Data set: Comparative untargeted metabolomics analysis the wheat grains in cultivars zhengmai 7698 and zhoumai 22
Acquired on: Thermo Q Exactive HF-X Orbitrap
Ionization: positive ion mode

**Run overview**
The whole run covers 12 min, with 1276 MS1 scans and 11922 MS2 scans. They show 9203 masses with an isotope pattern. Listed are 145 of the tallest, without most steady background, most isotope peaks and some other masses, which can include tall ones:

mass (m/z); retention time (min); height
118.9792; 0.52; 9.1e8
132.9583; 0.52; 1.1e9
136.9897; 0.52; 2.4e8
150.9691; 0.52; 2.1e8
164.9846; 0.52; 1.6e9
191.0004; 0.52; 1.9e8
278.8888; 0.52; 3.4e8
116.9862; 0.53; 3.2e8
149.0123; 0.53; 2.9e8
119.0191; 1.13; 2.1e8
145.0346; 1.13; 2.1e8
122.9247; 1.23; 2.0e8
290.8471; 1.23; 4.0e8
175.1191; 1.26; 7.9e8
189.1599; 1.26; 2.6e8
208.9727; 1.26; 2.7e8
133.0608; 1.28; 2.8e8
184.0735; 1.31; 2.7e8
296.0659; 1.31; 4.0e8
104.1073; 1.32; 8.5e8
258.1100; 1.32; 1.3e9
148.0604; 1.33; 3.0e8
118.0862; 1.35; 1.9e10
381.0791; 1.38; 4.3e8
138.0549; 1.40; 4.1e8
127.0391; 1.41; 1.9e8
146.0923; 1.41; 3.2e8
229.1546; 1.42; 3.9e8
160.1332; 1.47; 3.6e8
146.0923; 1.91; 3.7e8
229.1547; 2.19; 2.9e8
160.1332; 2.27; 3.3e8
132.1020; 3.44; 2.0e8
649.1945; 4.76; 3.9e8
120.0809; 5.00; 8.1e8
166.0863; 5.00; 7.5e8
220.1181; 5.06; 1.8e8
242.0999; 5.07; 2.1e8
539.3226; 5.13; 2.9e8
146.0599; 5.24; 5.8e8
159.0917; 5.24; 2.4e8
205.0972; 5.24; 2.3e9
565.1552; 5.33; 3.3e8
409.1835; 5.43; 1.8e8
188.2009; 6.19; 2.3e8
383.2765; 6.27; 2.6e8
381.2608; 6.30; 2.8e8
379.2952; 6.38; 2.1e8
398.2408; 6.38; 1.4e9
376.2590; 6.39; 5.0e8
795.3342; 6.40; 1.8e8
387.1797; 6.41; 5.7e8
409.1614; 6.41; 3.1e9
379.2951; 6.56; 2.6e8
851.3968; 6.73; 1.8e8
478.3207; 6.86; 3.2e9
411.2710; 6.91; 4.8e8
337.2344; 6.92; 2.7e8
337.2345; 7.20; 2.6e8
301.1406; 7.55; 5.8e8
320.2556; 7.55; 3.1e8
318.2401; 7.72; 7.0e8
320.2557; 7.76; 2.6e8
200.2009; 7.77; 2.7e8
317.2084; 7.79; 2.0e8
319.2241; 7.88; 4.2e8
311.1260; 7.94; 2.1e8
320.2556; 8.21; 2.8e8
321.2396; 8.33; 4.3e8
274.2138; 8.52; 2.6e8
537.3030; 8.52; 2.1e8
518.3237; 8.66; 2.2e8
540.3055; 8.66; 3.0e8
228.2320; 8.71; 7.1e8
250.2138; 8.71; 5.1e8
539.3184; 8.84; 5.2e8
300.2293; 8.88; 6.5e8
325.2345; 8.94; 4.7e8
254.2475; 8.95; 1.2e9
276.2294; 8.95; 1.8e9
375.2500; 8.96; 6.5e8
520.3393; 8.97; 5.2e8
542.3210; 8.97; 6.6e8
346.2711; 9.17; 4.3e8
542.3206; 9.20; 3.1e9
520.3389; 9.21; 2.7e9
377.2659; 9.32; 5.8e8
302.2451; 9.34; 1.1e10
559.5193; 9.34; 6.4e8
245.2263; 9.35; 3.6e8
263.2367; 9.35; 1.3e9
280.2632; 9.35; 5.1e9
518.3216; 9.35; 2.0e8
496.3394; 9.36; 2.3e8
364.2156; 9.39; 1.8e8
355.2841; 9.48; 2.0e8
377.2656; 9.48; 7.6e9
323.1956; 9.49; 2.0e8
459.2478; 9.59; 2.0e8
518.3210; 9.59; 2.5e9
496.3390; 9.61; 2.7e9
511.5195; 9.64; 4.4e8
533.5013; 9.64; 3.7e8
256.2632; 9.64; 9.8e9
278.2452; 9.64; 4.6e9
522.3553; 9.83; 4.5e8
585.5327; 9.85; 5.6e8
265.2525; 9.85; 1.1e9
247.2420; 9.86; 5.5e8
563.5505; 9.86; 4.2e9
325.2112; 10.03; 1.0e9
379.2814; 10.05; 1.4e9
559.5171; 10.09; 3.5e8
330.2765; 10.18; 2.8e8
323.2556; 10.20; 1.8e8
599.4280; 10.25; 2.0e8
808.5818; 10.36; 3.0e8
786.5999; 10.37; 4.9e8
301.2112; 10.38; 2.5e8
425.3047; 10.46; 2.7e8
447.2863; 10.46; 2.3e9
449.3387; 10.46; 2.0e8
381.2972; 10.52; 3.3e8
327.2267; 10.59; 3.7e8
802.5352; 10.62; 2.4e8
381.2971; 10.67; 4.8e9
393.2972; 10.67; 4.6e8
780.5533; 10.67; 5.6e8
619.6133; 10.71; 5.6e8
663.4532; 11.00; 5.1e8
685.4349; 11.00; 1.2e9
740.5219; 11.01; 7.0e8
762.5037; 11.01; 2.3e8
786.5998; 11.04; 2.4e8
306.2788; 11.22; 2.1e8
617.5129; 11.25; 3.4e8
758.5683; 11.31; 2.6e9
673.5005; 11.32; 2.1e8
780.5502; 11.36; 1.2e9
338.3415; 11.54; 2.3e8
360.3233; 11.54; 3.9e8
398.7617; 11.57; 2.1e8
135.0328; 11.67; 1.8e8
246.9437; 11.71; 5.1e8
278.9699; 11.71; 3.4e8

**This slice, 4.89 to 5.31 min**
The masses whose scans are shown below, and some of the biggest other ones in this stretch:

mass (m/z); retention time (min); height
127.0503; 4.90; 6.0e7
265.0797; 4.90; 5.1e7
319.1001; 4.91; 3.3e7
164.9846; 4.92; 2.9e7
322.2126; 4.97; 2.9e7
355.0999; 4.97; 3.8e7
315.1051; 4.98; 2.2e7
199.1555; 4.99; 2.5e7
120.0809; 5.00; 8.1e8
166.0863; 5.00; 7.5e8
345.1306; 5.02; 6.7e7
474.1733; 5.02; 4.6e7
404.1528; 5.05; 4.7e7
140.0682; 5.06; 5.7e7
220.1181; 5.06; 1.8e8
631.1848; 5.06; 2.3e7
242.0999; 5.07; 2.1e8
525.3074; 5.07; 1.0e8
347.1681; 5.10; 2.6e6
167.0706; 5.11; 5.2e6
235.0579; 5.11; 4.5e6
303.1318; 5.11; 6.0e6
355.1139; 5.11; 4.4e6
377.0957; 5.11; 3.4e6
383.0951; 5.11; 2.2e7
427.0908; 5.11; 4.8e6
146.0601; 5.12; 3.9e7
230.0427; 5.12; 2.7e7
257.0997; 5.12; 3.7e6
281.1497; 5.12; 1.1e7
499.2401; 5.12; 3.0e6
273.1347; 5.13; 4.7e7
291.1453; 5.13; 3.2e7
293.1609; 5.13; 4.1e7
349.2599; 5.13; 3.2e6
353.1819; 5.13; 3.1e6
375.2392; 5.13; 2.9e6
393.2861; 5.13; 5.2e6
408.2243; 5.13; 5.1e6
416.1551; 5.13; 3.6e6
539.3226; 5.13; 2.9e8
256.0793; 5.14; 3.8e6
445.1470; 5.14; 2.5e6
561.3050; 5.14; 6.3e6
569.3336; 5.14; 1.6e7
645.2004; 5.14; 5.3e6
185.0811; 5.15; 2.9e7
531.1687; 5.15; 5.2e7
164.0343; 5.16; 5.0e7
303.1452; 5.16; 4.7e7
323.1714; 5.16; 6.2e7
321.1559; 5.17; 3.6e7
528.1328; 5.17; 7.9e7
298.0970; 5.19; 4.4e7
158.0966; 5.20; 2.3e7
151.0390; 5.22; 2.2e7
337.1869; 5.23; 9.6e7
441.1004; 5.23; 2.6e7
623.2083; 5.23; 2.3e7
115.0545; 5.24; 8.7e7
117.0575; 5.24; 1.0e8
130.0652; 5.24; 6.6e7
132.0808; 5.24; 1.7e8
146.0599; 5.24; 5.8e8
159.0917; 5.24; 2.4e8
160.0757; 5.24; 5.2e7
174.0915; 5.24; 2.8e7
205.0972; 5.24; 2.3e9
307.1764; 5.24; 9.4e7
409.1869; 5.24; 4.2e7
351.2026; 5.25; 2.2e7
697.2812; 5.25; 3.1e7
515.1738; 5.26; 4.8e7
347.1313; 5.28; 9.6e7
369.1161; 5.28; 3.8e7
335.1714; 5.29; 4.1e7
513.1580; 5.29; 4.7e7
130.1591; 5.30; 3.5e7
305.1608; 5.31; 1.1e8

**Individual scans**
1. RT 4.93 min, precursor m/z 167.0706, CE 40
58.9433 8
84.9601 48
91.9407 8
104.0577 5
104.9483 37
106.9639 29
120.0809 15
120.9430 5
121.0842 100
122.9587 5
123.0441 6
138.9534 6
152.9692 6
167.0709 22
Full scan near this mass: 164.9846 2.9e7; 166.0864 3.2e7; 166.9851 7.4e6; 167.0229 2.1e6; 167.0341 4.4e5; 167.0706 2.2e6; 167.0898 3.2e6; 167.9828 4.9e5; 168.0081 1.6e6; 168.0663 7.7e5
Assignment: Small ions: 123.0441 C7H7O2+. The spectrum may be mixed.

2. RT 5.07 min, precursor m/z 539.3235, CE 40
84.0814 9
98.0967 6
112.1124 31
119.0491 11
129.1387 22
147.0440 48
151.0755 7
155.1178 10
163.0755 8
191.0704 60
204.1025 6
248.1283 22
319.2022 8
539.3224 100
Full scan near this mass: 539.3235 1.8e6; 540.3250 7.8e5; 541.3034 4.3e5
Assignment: Likely formula C30H42N4O5 ([M+H]+, ion C30H43N4O5+). Estimated probability 0.94.
Peak assignments: 539.3224 = C30H43N4O5+ (precursor); 319.2022 = C18H27N2O3+; 248.1283 = C14H18NO3+; 204.1025 = C12H14NO2+; 191.0704 = C11H11O3+; 163.0755 = C10H11O2+; 155.1178 = C8H15N2O+; 151.0755 = C9H11O2+; 147.0440 = C9H7O2+; 129.1387 = C7H17N2+; 119.0491 = C8H7O+; 112.1124 = C7H14N+; 98.0967 = C6H12N+; 84.0814 = C5H10N+
Possible structures for C30H42N4O5 [M+H]+ (probability): COc1ccc(C=CC(=O)N2CCCCNCCCNC(c3ccc(O)cc3)CC(=O)NCCC2)cc1OC (in silico), p=0.13; not listed, p=0.87

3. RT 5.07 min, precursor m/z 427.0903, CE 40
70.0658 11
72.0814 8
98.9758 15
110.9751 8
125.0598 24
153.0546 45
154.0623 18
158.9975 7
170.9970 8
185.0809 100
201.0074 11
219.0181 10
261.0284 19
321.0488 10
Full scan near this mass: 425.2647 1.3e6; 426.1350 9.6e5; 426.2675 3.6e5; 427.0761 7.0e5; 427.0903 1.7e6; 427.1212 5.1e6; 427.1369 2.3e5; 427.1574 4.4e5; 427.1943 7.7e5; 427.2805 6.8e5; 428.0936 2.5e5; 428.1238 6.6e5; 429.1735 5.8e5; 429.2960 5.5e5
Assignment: Small ions: 125.0598 C7H9O2+, 72.0814 C4H10N+, 70.0658 C4H8N+. The spectrum may be mixed.

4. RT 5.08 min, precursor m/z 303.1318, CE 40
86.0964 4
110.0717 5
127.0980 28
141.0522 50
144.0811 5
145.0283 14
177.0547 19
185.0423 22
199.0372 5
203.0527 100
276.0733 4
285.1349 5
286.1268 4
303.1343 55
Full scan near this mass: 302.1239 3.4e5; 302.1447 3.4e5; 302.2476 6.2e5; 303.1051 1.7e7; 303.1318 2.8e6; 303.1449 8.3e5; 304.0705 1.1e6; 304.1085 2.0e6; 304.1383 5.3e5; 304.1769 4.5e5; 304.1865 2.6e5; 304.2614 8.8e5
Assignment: The ion is C14H20N2NaO4+. Another ion of the same compound would help confirm this. The spectrum may be mixed.

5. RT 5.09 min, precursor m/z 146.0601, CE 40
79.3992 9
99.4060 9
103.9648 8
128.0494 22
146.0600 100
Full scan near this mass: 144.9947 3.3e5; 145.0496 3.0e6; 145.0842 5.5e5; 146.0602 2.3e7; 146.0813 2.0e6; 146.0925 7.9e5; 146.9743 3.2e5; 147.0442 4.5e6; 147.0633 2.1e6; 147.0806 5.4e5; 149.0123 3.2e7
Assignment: The ion is C9H8NO+. This scan alone may not settle the call.

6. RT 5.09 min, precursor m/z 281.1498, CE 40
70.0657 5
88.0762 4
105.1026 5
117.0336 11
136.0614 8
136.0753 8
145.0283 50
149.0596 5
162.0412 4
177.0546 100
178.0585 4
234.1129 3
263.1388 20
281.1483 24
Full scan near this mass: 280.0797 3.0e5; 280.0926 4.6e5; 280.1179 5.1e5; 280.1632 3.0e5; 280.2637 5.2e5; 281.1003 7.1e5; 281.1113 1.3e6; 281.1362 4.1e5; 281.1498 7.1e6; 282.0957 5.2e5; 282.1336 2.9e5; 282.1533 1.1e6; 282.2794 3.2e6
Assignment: [M+H]+ of C14H20N2O4; a weak lead is COc1cc(C=CC(=O)NCC(O)CCN)ccc1O or something close to it. Estimated probability 0.51. Likely class: Cinnamic acids and derivatives.
Peak assignments: 281.1483 = C14H21N2O4+ (precursor); 263.1388 = C14H19N2O3+ loss of H2O; 177.0546 = C10H9O3+; 149.0596 = C9H9O2+; 145.0283 = C9H5O2+; 136.0753 = C8H10NO+; 136.0614 = C4H10NO4+; 117.0336 = C8H5O+; 105.1026 = C4H13N2O+; 88.0762 = C4H10NO+; 70.0657 = C4H8N+
Possible structures for C14H20N2O4 [M+H]+ (probability): COc1cc(C=CC(=O)NCC(O)CCN)ccc1O, p=0.37; COc1cc(C=CC(O)=NCCC(O)CN)ccc1O, p=0.10; not listed, p=0.53

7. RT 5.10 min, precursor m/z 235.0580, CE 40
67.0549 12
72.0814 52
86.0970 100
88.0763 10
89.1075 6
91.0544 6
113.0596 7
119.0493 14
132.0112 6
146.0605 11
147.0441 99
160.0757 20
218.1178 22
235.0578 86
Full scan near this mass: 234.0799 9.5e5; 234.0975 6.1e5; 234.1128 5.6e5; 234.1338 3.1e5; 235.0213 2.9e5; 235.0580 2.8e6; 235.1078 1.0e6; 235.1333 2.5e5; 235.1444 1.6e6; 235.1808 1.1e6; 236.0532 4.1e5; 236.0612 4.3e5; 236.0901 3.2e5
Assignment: Small ions: 91.0544 C7H7+, 88.0763 C4H10NO+, 86.0970 C5H12N+, 72.0814 C4H10N+, 67.0549 C5H7+. Commonly read as 86.0970 (leucine or isoleucine immonium), though other structures fit. The spectrum may be mixed.

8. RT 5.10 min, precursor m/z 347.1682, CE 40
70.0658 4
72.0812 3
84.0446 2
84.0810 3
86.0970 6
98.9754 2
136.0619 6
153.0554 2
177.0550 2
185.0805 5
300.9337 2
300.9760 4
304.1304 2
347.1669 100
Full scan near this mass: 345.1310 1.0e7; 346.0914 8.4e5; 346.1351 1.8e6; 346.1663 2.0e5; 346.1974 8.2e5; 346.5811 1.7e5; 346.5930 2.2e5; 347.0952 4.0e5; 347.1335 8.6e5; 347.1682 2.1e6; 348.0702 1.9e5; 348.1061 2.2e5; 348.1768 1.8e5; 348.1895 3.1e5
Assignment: Small ions: 153.0554 C8H9O3+, 136.0619 C5H6N5+, 86.0970 C5H12N+, 84.0810 C5H10N+, 84.0446 C4H6NO+, 72.0812 C4H10N+, 70.0658 C4H8N+. Commonly read as 136.0619 (protonated adenine), 86.0970 (leucine or isoleucine immonium), 84.0810 (lysine or pipecolate immonium), though other structures fit.

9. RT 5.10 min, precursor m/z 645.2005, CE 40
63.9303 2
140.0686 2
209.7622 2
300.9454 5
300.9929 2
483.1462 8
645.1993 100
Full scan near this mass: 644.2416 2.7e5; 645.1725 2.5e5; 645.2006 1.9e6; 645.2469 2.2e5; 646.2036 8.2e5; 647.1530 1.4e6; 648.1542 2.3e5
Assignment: Ion formula probably C26H38NaO17+. This scan alone may not settle the call.

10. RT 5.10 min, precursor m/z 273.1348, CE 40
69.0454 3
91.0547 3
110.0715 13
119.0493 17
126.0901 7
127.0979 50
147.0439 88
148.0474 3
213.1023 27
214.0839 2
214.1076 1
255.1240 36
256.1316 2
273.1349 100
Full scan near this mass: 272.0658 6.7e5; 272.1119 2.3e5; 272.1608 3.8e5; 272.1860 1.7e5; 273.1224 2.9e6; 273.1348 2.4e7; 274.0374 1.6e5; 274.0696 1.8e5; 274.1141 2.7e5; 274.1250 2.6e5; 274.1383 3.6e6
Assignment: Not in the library, but it fragments like Coumaroyl agmatine (NC(N)=NCCCCNC(=O)C=Cc1ccc(O)cc1) offset by -4.0313 = -H4. 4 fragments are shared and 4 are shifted. That gives C14H16N4O2 ([M+H]+). The link is tentative.
Peak assignments: 273.1349 = C14H17N4O2+ (precursor); 213.1023 = C13H13N2O+ loss of CH4N2O; 147.0439 = C9H7O2+; 127.0979 = C5H11N4+; 119.0493 = C8H7O+; 110.0715 = C5H8N3+; 91.0547 = C7H7+

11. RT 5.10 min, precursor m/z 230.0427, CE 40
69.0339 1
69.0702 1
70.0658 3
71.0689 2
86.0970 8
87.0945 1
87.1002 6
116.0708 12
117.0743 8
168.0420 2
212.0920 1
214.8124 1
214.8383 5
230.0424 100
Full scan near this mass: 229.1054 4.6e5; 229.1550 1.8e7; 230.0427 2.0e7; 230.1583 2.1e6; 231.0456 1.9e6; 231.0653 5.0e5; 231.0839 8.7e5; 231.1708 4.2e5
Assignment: Small ions: 116.0708 C5H10NO2+, 70.0658 C4H8N+, 69.0339 C4H5O+. Commonly read as 70.0658 (proline immonium), though other structures fit.

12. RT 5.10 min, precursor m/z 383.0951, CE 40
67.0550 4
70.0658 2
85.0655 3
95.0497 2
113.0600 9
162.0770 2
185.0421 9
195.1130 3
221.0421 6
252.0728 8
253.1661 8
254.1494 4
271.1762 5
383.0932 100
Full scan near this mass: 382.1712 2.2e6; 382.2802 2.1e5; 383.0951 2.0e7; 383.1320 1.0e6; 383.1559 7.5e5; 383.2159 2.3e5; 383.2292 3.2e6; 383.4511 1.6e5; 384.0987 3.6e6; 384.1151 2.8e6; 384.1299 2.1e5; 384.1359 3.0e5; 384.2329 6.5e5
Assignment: Precursor loses C6H10O5 to 221.0421. Small ions: 113.0600 C6H9O2+, 95.0497 C6H7O+, 85.0655 C5H9O+, 70.0658 C4H8N+, 67.0550 C5H7+. Commonly read as 70.0658 (proline immonium), though other structures fit.

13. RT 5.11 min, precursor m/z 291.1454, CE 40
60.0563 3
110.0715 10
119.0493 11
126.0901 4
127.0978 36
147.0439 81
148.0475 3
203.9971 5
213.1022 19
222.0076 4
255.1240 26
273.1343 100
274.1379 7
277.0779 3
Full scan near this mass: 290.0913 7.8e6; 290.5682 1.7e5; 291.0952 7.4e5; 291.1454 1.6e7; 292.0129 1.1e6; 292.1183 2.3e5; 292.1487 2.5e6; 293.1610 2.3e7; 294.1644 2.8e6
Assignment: Ion formula probably C14H19N4O3+. Estimated probability 0.74.
Peak assignments: 273.1343 = C14H17N4O2+ loss of H2O; 255.1240 = C14H15N4O+ loss of 2 H2O; 213.1022 = C13H13N2O+ loss of CH6N2O2; 147.0439 = C9H7O2+; 127.0978 = C5H11N4+; 119.0493 = C8H7O+; 110.0715 = C5H8N3+

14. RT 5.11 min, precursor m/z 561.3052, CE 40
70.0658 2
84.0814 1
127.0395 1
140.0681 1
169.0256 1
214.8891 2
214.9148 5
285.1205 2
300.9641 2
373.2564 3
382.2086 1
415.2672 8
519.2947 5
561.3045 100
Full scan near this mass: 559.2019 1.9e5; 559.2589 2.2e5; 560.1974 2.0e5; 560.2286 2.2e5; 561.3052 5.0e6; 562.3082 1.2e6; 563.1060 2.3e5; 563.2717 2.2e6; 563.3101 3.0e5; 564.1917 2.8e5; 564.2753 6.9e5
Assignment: Elutes with scan 2, and together they fit one molecule, C30H42N4O5, as [M+H]+ there and [M+Na]+ here. That would make the ion C30H42N4NaO5+.

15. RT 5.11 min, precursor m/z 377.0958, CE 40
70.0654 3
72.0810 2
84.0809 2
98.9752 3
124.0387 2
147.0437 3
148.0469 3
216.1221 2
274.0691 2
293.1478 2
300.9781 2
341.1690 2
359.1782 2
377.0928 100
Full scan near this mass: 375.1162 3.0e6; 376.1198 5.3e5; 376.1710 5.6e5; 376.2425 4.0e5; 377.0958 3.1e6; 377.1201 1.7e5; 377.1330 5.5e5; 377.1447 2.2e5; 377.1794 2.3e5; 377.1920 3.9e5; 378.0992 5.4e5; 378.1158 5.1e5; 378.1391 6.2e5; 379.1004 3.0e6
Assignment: Small ions: 84.0809 C5H10N+, 72.0810 C4H10N+, 70.0654 C4H8N+. Commonly read as 84.0809 (lysine or pipecolate immonium), 70.0654 (proline immonium), though other structures fit.

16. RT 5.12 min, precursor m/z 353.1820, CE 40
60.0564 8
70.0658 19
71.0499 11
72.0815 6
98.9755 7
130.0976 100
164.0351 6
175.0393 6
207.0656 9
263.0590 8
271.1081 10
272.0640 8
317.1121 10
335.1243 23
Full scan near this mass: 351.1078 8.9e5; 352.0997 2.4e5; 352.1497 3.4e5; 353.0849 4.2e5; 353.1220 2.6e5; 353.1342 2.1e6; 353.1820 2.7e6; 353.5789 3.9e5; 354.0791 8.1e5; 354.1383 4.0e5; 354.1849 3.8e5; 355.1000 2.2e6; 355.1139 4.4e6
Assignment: Tentative formulas, best first: C16H25N4O5+ 0.27. Small ions: 130.0976 C5H12N3O+, 72.0815 C4H10N+, 71.0499 C4H7O+, 70.0658 C4H8N+. Commonly read as 70.0658 (proline immonium), though other structures fit. The spectrum may be mixed.

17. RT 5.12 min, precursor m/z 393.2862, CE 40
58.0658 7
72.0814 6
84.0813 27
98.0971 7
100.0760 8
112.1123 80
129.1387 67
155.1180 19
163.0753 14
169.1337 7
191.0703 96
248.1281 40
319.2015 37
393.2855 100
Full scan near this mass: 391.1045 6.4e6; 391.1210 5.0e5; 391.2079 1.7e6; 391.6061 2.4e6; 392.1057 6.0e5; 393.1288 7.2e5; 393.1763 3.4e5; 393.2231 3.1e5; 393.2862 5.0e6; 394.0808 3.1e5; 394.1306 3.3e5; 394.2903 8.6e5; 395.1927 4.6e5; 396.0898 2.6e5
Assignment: Likely formula C21H36N4O3 ([M+H]+, ion C21H37N4O3+). Estimated probability 0.94.
Peak assignments: 393.2855 = C21H37N4O3+ (precursor); 319.2015 = C18H27N2O3+ loss of C3H10N2; 248.1281 = C14H18NO3+; 191.0703 = C11H11O3+; 169.1337 = C9H17N2O+; 163.0753 = C10H11O2+; 155.1180 = C8H15N2O+; 129.1387 = C7H17N2+; 112.1123 = C7H14N+; 100.0760 = C5H10NO+; 98.0971 = C6H12N+; 84.0813 = C5H10N+; 72.0814 = C4H10N+; 58.0658 = C3H8N+
Possible structures for C21H36N4O3 [M+H]+ (probability): COc1ccc(C=CC(=O)NCCCNCCCCNCCCN)cc1OC (in silico), p=0.15; not listed, p=0.85

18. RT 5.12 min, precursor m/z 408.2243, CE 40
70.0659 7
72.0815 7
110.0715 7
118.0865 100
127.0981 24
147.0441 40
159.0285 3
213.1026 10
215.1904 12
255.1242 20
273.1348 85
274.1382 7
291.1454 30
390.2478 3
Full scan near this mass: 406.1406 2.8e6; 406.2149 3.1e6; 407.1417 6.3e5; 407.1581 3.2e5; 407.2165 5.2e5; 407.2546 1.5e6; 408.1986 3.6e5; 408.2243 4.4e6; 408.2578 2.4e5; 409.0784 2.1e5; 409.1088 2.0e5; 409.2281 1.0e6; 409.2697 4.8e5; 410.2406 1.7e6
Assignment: Tentative formulas, best first: C19H30N5O5+ 0.23. Small ions: 127.0981 C5H11N4+, 118.0865 C5H12NO2+, 110.0715 C5H8N3+, 72.0815 C4H10N+, 70.0659 C4H8N+.

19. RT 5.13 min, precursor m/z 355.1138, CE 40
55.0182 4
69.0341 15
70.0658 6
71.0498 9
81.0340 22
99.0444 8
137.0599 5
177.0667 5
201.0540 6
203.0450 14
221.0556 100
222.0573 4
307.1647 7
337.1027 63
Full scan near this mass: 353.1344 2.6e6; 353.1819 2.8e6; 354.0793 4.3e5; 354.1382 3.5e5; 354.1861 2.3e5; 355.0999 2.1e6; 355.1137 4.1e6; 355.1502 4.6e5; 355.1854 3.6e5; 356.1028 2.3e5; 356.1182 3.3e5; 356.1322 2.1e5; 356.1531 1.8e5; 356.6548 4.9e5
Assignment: Likely formula C15H18N2O8 ([M+H]+, ion C15H19N2O8+). Estimated probability 0.94.
Peak assignments: 337.1027 = C15H17N2O7+ loss of H2O; 221.0556 = C10H9N2O4+; 203.0450 = C10H7N2O3+; 177.0667 = C9H9N2O2+; 137.0599 = C8H9O2+; 99.0444 = C5H7O2+; 81.0340 = C5H5O+; 71.0498 = C4H7O+; 70.0658 = C4H8N+; 69.0341 = C4H5O+; 55.0182 = C3H3O+

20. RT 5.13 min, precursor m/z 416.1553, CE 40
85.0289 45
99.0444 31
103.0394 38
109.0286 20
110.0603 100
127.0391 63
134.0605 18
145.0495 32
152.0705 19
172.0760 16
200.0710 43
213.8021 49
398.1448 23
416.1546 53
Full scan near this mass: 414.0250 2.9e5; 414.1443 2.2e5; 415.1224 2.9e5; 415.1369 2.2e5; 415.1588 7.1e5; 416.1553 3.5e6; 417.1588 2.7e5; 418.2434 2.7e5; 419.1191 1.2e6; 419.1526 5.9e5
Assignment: The ion is C18H26NO10+. Estimated probability 1.00. Likely class: Saccharolipids.
Peak assignments: 416.1546 = C18H26NO10+ (precursor); 398.1448 = C18H24NO9+ loss of H2O; 200.0710 = C12H10NO2+; 172.0760 = C11H10NO+; 152.0705 = C8H10NO2+; 145.0495 = C6H9O4+; 134.0605 = C8H8NO+; 127.0391 = C6H7O3+; 110.0603 = C6H8NO+; 109.0286 = C6H5O2+; 103.0394 = C4H7O3+; 99.0444 = C5H7O2+; 85.0289 = C4H5O2+

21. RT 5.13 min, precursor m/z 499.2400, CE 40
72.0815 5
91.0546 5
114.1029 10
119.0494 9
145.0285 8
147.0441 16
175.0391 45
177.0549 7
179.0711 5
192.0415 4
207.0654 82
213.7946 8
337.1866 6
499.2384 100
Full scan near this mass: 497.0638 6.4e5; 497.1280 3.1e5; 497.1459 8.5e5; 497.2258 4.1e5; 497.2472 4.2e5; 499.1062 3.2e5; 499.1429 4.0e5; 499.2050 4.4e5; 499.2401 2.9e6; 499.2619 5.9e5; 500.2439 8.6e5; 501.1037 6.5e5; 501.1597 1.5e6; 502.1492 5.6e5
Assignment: Likely formula C22H34N4O9 ([M+H]+, ion C22H35N4O9+). Estimated probability 0.95.
Peak assignments: 499.2384 = C22H35N4O9+ (precursor); 337.1866 = C15H29O8+; 207.0654 = C11H11O4+; 192.0415 = C8H6N3O3+; 179.0711 = C10H11O3+; 177.0549 = C10H9O3+; 175.0391 = C10H7O3+; 147.0441 = C9H7O2+; 145.0285 = C9H5O2+; 119.0494 = C8H7O+; 114.1029 = C5H12N3+; 91.0546 = C7H7+; 72.0815 = C4H10N+

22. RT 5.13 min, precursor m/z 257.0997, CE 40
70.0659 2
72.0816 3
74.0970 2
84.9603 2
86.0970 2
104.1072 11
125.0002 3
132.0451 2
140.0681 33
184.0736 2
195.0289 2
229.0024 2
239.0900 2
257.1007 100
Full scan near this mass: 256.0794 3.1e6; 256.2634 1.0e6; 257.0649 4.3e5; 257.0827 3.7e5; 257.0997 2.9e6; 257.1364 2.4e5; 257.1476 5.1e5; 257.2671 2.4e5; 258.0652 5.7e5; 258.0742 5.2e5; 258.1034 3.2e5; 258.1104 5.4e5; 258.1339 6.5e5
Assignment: Small ions: 104.1072 C5H14NO+, 86.0970 C5H12N+, 74.0970 C4H12N+, 72.0816 C4H10N+. Commonly read as 104.1072 (choline), though other structures fit.

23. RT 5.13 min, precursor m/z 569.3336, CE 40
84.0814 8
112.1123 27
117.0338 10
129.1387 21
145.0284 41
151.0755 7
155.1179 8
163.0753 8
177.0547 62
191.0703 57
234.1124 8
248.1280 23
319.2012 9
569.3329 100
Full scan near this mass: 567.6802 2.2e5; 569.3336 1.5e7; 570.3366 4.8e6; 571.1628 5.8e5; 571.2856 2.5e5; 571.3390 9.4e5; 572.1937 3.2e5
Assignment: Likely formula C31H44N4O6 ([M+H]+, ion C31H45N4O6+). Estimated probability 0.93.
Peak assignments: 569.3329 = C31H45N4O6+ (precursor); 319.2012 = C18H27N2O3+; 248.1280 = C14H18NO3+; 234.1124 = C13H16NO3+; 191.0703 = C11H11O3+; 177.0547 = C10H9O3+; 163.0753 = C10H11O2+; 155.1179 = C8H15N2O+; 151.0755 = C9H11O2+; 145.0284 = C9H5O2+; 129.1387 = C7H17N2+; 117.0338 = C8H5O+; 112.1123 = C7H14N+; 84.0814 = C5H10N+
Possible structures for C31H44N4O6 [M+H]+ (probability): COc1cc(C=CC(=O)N(CCCN)CCCCNCCCNC(=O)C=Cc2ccc(OC)c(OC)c2)ccc1O (in silico), p=0.06; COc1cc(C=CC(=O)N(CCCN)CCCCN(CCCN)C(=O)C=Cc2ccc(OC)c(OC)c2)ccc1O (in silico), p=0.05; not listed, p=0.89

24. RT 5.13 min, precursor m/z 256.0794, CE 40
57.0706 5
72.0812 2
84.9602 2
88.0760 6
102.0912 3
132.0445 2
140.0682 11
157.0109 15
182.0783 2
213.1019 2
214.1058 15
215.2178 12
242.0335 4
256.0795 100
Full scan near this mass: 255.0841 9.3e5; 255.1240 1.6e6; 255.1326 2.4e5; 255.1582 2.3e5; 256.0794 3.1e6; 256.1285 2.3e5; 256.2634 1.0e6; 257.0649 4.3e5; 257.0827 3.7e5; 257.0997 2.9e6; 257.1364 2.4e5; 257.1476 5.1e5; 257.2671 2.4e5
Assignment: Likely formula C9H15NO6 ([M+Na]+, ion C9H15NNaO6+). Estimated probability 0.77. Likely class: Carboxylic acids and derivatives. Another ion of the same compound would help confirm this.
Peak assignments: 256.0795 = C9H15NNaO6+ (precursor); 182.0783 = C7H13NNaO3+ loss of C2H2O3; 157.0109 = C4H6NaO5+ loss of C5H9NO; 140.0682 = C5H11NNaO2+; 132.0445 = C8H6NO+; 102.0912 = C5H12NO+; 88.0760 = C4H10NO+; 72.0812 = C4H10N+; 57.0706 = C4H9+

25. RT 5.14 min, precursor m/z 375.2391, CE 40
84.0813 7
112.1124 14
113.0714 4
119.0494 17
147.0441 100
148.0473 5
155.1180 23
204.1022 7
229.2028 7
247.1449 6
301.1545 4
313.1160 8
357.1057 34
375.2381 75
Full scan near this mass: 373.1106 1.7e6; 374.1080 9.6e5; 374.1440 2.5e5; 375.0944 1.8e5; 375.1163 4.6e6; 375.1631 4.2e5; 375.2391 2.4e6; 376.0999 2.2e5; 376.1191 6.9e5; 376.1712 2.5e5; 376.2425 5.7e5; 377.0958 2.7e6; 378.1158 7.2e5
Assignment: Small ions: 112.1124 C7H14N+, 84.0813 C5H10N+. The spectrum may be mixed.

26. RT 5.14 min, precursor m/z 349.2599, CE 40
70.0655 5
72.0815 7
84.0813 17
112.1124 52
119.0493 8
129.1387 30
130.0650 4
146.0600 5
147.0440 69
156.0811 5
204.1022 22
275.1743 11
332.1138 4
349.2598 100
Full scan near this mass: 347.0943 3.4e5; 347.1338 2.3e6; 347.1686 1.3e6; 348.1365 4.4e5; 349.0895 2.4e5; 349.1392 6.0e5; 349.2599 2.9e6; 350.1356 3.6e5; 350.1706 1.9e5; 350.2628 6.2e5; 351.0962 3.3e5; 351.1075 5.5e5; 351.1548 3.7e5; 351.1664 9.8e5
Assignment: Likely formula C19H32N4O2 ([M+H]+, ion C19H33N4O2+). Estimated probability 0.95.
Peak assignments: 349.2598 = C19H33N4O2+ (precursor); 204.1022 = C12H14NO2+; 156.0811 = C11H10N+; 147.0440 = C9H7O2+; 146.0600 = C9H8NO+; 130.0650 = C9H8N+; 129.1387 = C7H17N2+; 119.0493 = C8H7O+; 112.1124 = C7H14N+; 84.0813 = C5H10N+; 72.0815 = C4H10N+; 70.0655 = C4H8N+
Possible structures for C19H32N4O2 [M+H]+ (probability): NCCCNCCCCNCCCNC(=O)C=Cc1ccc(O)cc1 (in silico), p=0.19; NCCCNCCCCNCCCNC(=O)C=Cc1cccc(O)c1, p=0.13; not listed, p=0.68

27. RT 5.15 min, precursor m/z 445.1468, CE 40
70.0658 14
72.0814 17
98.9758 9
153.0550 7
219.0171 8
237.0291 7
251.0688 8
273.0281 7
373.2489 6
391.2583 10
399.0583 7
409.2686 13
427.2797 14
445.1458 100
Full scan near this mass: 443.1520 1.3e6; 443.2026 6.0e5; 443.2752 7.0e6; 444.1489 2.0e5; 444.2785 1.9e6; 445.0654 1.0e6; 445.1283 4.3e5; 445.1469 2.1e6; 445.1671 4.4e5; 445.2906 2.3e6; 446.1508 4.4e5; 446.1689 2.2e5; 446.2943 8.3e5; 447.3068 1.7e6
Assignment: Small ions: 153.0550 C8H9O3+, 72.0814 C4H10N+, 70.0658 C4H8N+. Commonly read as 70.0658 (proline immonium), though other structures fit. The spectrum may be mixed.

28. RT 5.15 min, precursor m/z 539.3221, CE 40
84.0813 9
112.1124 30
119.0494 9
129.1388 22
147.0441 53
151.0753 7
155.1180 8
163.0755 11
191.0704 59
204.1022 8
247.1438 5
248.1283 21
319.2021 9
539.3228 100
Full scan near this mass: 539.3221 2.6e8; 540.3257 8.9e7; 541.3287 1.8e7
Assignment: Likely formula C30H42N4O5 ([M+H]+, ion C30H43N4O5+). Estimated probability 0.95.
Peak assignments: 539.3228 = C30H43N4O5+ (precursor); 319.2021 = C18H27N2O3+; 248.1283 = C14H18NO3+; 204.1022 = C12H14NO2+; 191.0704 = C11H11O3+; 163.0755 = C10H11O2+; 155.1180 = C8H15N2O+; 151.0753 = C9H11O2+; 147.0441 = C9H7O2+; 129.1388 = C7H17N2+; 119.0494 = C8H7O+; 112.1124 = C7H14N+; 84.0813 = C5H10N+
Possible structures for C30H42N4O5 [M+H]+ (probability): COc1ccc(C=CC(=O)N2CCCCNCCCNC(c3ccc(O)cc3)CC(=O)NCCC2)cc1OC (in silico), p=0.13; not listed, p=0.87

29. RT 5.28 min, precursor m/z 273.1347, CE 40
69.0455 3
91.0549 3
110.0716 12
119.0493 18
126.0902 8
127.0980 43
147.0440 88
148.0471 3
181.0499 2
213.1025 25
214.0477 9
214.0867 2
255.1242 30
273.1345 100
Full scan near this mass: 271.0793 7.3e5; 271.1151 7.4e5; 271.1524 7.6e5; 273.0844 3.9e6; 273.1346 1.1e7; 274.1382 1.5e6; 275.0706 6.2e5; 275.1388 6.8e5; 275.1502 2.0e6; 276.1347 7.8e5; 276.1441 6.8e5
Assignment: Comes out with scan 13, which has this ion among its fragments, so it may be a piece formed before the scan. Going by this scan only: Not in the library, but it fragments like Coumaroyl agmatine (NC(N)=NCCCCNC(=O)C=Cc1ccc(O)cc1) offset by -4.0313 = -H4. 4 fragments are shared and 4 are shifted. Formula C14H16N4O2, [M+H]+. The scaffold is a hypothesis.
Peak assignments: 273.1345 = C14H17N4O2+ (precursor); 214.0867 = C13H12NO2+ loss of CH5N3; 213.1025 = C13H13N2O+ loss of CH4N2O; 147.0440 = C9H7O2+; 127.0980 = C5H11N4+; 119.0493 = C8H7O+; 110.0716 = C5H8N3+; 91.0549 = C7H7+

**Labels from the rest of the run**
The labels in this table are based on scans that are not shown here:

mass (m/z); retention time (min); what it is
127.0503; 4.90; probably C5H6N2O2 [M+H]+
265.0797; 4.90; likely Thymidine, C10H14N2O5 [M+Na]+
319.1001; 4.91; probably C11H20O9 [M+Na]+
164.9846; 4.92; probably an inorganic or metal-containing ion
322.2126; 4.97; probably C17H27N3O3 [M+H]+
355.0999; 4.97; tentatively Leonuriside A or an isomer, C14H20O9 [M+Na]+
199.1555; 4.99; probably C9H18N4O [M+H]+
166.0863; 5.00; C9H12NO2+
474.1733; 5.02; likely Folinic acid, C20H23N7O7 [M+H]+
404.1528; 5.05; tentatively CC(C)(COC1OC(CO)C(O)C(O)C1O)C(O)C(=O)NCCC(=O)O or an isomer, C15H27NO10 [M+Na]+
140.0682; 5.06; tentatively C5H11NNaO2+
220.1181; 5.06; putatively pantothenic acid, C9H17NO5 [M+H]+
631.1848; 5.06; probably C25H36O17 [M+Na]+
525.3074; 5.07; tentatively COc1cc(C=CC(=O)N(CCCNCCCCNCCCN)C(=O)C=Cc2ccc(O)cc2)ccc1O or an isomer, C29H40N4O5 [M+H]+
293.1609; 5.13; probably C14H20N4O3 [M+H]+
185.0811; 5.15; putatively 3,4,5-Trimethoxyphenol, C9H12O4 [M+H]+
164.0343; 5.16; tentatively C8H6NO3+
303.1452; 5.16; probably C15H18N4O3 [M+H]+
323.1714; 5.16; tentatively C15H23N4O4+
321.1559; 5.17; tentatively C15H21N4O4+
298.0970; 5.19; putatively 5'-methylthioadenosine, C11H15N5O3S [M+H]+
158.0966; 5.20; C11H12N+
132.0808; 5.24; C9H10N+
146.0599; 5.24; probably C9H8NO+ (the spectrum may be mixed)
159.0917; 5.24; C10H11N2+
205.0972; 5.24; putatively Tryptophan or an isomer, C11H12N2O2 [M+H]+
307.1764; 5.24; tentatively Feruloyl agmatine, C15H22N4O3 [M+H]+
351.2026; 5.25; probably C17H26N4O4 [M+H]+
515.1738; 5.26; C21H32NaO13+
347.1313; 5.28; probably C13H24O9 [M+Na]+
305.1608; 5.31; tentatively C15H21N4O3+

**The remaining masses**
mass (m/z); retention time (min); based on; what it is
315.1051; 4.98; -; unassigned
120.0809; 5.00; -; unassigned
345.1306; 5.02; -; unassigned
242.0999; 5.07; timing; probably [M+Na]+ of the molecule that gives 220.1181 (putatively pantothenic acid)
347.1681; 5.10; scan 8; unassigned
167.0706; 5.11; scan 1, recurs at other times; unassigned (perhaps background, or a peak's tail)
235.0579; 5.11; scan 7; unassigned
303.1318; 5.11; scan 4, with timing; probably [M+Na]+ of the molecule that gives 281.1497 (tentatively COc1cc(C=CC(=O)NCC(O)CCN)ccc1O or an isomer)
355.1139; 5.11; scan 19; probably C15H18N2O8 [M+H]+
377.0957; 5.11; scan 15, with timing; probably [M+Na]+ of the molecule that gives 355.1139 (C15H18N2O8)
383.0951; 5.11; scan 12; unassigned
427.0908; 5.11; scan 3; unassigned
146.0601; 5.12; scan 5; probably C9H8NO+
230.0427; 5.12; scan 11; unassigned
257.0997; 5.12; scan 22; unassigned
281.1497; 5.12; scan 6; tentatively COc1cc(C=CC(=O)NCC(O)CCN)ccc1O or an isomer, C14H20N2O4 [M+H]+
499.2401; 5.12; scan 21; probably C22H34N4O9 [M+H]+
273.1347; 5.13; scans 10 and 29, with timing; C14H17N4O2+, probably an in-source fragment of the molecule that gives 291.1453 (tentatively C14H19N4O3+)
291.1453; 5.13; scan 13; tentatively C14H19N4O3+
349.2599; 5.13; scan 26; probably C19H32N4O2 [M+H]+
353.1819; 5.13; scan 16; unassigned
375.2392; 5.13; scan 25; unassigned
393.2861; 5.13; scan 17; probably C21H36N4O3 [M+H]+
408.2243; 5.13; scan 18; unassigned
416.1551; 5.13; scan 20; C18H26NO10+
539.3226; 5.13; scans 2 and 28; probably C30H42N4O5 [M+H]+
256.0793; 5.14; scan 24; probably C9H15NO6 [M+Na]+
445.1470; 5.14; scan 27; unassigned
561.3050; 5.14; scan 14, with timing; probably [M+Na]+ of the molecule that gives 539.3226 (C30H42N4O5)
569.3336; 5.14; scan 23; probably C31H44N4O6 [M+H]+
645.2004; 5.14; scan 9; tentatively C26H38NaO17+
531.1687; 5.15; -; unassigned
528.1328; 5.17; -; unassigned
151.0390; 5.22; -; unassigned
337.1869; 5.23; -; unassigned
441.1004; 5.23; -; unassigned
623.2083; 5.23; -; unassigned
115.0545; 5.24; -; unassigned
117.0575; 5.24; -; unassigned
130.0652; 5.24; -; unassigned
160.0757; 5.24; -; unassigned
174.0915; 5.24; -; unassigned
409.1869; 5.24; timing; probably [2M+H]+ of the molecule that gives 205.0972 (putatively Tryptophan or an isomer)
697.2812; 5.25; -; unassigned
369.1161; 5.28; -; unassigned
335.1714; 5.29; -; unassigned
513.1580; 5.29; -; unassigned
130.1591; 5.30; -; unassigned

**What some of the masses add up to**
- At 5.06 min, 2 masses probably come from one molecule, putatively pantothenic acid (C9H17NO5): 220.1181 [M+H]+ and 242.0999 [M+Na]+.
- At 5.11 min, 2 masses probably come from one molecule, C15H18N2O8: 355.1139 [M+H]+ and 377.0957 [M+Na]+.
- At 5.12 min, 2 masses probably come from one molecule, tentatively COc1cc(C=CC(=O)NCC(O)CCN)ccc1O or an isomer (C14H20N2O4): 281.1497 [M+H]+ and 303.1318 [M+Na]+.
- At 5.13 min, 2 masses probably come from one molecule, C30H42N4O5: 539.3226 [M+H]+ and 561.3050 [M+Na]+.
- At 5.24 min, 2 masses probably come from one molecule, putatively Tryptophan or an isomer (C11H12N2O2): 205.0972 [M+H]+ and 409.1869 [2M+H]+.